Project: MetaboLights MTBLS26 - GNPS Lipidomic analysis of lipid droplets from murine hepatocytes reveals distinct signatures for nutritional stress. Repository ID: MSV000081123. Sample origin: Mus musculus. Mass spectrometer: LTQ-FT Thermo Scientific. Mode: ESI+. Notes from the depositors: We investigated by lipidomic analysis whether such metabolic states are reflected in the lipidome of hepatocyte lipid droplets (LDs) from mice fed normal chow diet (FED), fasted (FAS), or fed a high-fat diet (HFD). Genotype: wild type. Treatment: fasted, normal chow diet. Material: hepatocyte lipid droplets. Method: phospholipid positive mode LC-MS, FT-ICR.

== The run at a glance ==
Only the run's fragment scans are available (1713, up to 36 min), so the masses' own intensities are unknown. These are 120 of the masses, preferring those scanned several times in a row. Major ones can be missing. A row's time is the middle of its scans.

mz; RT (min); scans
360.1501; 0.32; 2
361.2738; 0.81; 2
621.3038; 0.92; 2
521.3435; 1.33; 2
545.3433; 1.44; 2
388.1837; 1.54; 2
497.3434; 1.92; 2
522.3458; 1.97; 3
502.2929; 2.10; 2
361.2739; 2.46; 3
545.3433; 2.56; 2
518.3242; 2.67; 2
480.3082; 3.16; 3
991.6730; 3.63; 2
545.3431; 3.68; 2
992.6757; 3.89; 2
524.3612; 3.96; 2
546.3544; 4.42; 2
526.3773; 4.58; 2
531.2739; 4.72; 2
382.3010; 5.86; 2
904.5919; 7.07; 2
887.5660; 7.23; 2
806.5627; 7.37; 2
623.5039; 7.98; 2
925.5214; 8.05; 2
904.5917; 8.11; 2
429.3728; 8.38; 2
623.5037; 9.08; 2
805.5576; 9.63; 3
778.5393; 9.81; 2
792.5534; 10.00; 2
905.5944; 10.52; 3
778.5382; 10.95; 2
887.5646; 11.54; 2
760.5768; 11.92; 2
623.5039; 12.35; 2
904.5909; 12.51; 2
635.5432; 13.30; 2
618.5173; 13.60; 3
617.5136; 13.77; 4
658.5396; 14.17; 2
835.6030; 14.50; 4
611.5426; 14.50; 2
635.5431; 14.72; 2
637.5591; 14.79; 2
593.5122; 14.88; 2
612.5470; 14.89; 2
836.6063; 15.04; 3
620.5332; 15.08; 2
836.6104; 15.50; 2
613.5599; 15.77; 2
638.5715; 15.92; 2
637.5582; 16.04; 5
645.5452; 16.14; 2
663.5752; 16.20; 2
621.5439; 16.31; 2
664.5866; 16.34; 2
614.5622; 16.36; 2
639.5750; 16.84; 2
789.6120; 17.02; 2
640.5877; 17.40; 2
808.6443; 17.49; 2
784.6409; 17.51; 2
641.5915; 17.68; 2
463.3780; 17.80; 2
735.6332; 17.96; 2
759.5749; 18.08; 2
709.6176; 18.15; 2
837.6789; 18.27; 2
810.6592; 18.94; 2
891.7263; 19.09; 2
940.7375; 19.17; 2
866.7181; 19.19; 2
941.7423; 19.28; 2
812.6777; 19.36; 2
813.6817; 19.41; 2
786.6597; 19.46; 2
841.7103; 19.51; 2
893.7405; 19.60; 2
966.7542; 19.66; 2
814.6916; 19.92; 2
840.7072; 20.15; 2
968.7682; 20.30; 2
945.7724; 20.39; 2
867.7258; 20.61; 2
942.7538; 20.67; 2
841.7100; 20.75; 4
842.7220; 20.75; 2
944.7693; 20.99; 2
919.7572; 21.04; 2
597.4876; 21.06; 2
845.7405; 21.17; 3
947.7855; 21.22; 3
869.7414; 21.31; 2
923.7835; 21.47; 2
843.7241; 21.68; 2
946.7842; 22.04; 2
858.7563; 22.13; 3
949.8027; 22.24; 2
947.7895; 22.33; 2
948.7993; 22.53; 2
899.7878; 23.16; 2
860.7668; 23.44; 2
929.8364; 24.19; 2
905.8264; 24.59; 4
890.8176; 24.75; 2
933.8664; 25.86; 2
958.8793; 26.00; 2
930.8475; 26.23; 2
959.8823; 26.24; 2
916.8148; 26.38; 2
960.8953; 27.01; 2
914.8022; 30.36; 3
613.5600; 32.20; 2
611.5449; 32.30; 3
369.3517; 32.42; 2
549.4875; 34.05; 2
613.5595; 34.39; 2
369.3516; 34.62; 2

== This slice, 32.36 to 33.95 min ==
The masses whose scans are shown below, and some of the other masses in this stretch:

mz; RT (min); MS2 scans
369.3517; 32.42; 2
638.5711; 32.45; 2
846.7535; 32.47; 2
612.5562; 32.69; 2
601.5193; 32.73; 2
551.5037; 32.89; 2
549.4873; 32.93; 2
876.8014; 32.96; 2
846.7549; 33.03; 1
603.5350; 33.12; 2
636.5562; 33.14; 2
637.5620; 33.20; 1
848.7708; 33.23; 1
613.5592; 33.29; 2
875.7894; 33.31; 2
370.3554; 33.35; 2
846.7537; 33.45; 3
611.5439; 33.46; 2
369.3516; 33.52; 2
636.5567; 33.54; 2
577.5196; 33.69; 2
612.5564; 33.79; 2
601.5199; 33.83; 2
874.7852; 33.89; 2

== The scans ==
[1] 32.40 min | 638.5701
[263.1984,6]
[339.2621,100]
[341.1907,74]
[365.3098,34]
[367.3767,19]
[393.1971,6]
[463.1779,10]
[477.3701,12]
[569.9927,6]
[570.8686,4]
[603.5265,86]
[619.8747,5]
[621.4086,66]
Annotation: Best ion formula, uncertain: C39H76NO5+. Much of the strong signal is not assigned to this ion.

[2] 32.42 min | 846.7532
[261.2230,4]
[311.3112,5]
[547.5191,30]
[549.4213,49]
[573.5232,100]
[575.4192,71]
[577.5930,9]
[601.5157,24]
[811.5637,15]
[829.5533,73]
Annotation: Ion C53H100NO6+, likely [M+NH4]+ of C53H96O6; structure open. Much of the strong signal is not assigned to this ion.

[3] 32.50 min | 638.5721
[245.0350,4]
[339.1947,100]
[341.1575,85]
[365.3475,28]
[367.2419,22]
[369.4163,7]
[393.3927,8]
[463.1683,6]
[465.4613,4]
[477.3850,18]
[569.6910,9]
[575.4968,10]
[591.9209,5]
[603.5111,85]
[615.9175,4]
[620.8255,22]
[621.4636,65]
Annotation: Best ion formula, uncertain: C39H76NO5+. A better scan would help confirm this. Much of the strong signal is not assigned to this ion.

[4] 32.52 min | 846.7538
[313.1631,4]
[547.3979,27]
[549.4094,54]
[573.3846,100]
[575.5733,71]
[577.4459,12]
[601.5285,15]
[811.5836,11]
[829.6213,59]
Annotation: Best ion formula, uncertain: C53H100NO6+. Much of the strong signal is not assigned to this ion.

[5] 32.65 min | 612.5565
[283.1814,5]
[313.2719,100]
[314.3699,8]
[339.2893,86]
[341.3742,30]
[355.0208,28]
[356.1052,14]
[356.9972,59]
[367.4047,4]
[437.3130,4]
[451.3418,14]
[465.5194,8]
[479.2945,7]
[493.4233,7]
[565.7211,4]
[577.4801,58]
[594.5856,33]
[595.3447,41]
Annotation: Best ion formula, uncertain: C37H74NO5+.

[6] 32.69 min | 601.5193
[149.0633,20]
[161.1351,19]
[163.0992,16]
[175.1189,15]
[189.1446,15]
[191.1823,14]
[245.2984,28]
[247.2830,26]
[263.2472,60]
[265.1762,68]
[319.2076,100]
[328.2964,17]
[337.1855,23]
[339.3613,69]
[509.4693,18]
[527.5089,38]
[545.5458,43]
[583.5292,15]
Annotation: Best ion formula, uncertain: C39H69O4+. Much of the strong signal is not assigned to this ion.

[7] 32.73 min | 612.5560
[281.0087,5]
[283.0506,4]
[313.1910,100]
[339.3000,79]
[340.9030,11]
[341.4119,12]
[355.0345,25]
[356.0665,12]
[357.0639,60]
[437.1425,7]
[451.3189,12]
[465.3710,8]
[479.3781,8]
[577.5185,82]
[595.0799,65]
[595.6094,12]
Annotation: Best ion formula, uncertain: C37H74NO5+.

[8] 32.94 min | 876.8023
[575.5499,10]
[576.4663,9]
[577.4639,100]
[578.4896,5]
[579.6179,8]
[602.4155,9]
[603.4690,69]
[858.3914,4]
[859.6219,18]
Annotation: Best ion formula, uncertain: C55H106NO6+. A better scan would help confirm this. Much of the strong signal is not assigned to this ion.

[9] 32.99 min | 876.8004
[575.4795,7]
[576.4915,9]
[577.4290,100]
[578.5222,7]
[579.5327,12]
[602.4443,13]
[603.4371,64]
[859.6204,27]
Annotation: Best ion formula, uncertain: C55H106NO6+. A better scan would help confirm this. Much of the strong signal is not assigned to this ion.

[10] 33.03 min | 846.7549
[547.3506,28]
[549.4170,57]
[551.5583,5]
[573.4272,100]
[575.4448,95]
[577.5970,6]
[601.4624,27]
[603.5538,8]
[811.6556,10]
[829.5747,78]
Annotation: Best ion formula, uncertain: C53H100NO6+. A better scan would help confirm this. Much of the strong signal is not assigned to this ion.

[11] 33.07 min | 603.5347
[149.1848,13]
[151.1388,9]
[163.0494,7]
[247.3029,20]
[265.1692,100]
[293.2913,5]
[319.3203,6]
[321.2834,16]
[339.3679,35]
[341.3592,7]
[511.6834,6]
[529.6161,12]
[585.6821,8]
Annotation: Best ion formula, uncertain: C39H71O4+. Much of the strong signal is not assigned to this ion.

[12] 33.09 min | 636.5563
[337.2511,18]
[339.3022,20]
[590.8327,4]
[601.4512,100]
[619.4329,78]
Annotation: Best ion formula, uncertain: C39H74NO5+. A better scan would help confirm this. Much of the strong signal is not assigned to this ion.

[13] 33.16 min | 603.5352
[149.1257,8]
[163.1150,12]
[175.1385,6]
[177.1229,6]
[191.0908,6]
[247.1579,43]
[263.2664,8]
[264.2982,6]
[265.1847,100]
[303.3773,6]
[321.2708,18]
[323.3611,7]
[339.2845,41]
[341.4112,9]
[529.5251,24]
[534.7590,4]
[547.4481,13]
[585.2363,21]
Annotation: Best ion formula, uncertain: C39H71O4+. Much of the strong signal is not assigned to this ion.

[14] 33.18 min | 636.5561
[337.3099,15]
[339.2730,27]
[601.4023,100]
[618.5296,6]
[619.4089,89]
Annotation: Best ion formula, uncertain: C39H74NO5+. A better scan would help confirm this. Much of the strong signal is not assigned to this ion.

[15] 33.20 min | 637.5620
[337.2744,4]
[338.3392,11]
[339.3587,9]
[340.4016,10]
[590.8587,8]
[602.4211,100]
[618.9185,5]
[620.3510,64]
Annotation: Best ion formula, uncertain: C39H74NO5+. The selected precursor is its M+1 isotope peak.

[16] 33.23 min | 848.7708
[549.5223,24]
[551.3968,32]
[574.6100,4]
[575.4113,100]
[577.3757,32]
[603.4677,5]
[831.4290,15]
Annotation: Best ion formula, uncertain: C53H102NO6+. A better scan would help confirm this. Much of the strong signal is not assigned to this ion.

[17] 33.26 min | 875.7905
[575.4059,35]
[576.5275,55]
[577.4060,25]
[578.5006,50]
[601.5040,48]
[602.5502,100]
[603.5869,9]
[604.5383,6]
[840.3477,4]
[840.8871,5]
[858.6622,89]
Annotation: Best ion formula, uncertain: C55H104NO6+. The selected precursor is its M+1 isotope peak.

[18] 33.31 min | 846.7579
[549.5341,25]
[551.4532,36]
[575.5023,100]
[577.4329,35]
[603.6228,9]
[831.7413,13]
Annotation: Best ion formula, uncertain: C53H100NO6+.
Annotated peaks:
- 575.5023: C37H67O4+

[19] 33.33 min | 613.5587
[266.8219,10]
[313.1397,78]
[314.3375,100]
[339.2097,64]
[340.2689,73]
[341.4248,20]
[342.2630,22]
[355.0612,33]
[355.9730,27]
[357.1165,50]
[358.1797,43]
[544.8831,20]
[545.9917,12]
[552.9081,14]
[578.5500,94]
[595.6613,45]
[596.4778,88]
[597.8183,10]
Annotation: Best ion formula, uncertain: C37H74NO5+. The selected precursor is its M+1 isotope peak.

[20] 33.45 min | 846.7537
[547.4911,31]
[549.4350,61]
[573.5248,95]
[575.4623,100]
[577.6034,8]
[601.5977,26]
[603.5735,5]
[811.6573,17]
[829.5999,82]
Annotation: Best ion formula, uncertain: C53H100NO6+. A better scan would help confirm this.
Annotated peaks:
- 547.4911: C32H67O6+
- 573.5248: C38H69O3+
- 575.4623: C36H63O5+
- 601.5977: C41H77O2+
- 603.5735: C40H75O3+

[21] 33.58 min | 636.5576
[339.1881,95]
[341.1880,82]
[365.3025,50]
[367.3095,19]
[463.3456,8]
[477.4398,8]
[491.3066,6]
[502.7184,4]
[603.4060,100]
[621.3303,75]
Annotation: Best ion formula, uncertain: C39H74NO5+. Much of the strong signal is not assigned to this ion.

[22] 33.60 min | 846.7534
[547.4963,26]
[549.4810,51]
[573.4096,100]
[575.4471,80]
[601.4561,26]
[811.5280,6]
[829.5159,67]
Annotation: Best ion formula, uncertain: C53H100NO6+. A better scan would help confirm this. Much of the strong signal is not assigned to this ion.

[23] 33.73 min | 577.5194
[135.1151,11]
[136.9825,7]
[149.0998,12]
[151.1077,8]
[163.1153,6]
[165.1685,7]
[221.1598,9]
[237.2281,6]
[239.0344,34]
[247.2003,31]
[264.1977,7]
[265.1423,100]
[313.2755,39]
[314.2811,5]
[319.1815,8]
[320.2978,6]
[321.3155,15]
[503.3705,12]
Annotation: Best ion formula, uncertain: C37H69O4+.

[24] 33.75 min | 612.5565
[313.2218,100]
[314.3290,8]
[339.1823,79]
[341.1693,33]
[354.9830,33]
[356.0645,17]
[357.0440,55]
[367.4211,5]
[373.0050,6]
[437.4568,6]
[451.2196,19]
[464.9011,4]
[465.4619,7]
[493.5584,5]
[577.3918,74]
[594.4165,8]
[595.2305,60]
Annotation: Best ion formula, uncertain: C37H74NO5+. A better scan would help confirm this. Much of the strong signal is not assigned to this ion.

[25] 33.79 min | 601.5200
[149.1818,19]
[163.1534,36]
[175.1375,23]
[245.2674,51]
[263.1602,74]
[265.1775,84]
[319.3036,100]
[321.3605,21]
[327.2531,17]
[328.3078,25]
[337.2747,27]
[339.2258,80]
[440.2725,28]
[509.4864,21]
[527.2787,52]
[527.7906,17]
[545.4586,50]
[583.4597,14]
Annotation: Best ion formula, uncertain: C39H69O4+. Much of the strong signal is not assigned to this ion.

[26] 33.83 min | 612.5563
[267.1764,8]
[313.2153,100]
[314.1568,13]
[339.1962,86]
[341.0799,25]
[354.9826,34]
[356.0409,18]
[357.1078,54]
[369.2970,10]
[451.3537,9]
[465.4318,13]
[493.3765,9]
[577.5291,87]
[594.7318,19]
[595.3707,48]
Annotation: Best ion formula, uncertain: C37H74NO5+. A better scan would help confirm this. Much of the strong signal is not assigned to this ion.

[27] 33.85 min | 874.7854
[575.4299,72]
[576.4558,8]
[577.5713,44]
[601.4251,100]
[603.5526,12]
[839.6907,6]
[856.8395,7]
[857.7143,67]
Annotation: Best ion formula, uncertain: C55H104NO6+. A better scan would help confirm this. Much of the strong signal is not assigned to this ion.

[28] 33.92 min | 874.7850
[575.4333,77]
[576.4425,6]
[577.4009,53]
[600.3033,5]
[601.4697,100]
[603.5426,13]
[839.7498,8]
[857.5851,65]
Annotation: Best ion formula, uncertain: C55H104NO6+. Much of the strong signal is not assigned to this ion.

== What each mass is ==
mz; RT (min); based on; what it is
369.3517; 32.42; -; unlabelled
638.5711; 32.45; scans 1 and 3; tentatively C39H76NO5+ (the spectrum may be mixed)
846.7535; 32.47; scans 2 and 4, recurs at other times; probably C53H96O6 [M+NH4]+ (the spectrum may be mixed) (perhaps background, or a peak's tail)
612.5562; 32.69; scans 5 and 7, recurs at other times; tentatively C37H74NO5+ (perhaps background, or a peak's tail)
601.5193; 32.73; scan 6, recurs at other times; tentatively C39H69O4+ (the spectrum may be mixed) (perhaps background, or a peak's tail)
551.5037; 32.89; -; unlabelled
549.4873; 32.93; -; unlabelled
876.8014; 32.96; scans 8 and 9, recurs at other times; tentatively C55H106NO6+ (the spectrum may be mixed) (perhaps background, or a peak's tail)
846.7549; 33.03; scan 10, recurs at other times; tentatively C53H100NO6+ (the spectrum may be mixed) (perhaps background, or a peak's tail)
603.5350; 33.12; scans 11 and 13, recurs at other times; tentatively C39H71O4+ (the spectrum may be mixed) (perhaps background, or a peak's tail)
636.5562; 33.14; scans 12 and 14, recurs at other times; tentatively C39H74NO5+ (the spectrum may be mixed) (perhaps background, or a peak's tail)
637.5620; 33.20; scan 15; perhaps an isotope peak of C39H74NO5+
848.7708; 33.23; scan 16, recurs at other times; tentatively C53H102NO6+ (the spectrum may be mixed) (perhaps background, or a peak's tail)
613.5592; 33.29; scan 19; perhaps an isotope peak of C37H74NO5+
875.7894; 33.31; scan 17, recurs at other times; perhaps an isotope peak of C55H104NO6+ (perhaps background, or a peak's tail)
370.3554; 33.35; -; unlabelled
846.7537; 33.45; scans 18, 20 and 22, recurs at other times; tentatively C53H100NO6+ (perhaps background, or a peak's tail)
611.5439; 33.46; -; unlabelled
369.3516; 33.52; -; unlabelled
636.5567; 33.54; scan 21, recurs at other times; tentatively C39H74NO5+ (the spectrum may be mixed) (perhaps background, or a peak's tail)
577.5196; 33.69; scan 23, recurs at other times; tentatively C37H69O4+ (perhaps background, or a peak's tail)
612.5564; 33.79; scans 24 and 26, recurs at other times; tentatively C37H74NO5+ (the spectrum may be mixed) (perhaps background, or a peak's tail)
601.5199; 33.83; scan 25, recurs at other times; tentatively C39H69O4+ (the spectrum may be mixed) (perhaps background, or a peak's tail)
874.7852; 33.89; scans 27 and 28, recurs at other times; tentatively C55H104NO6+ (the spectrum may be mixed) (perhaps background, or a peak's tail)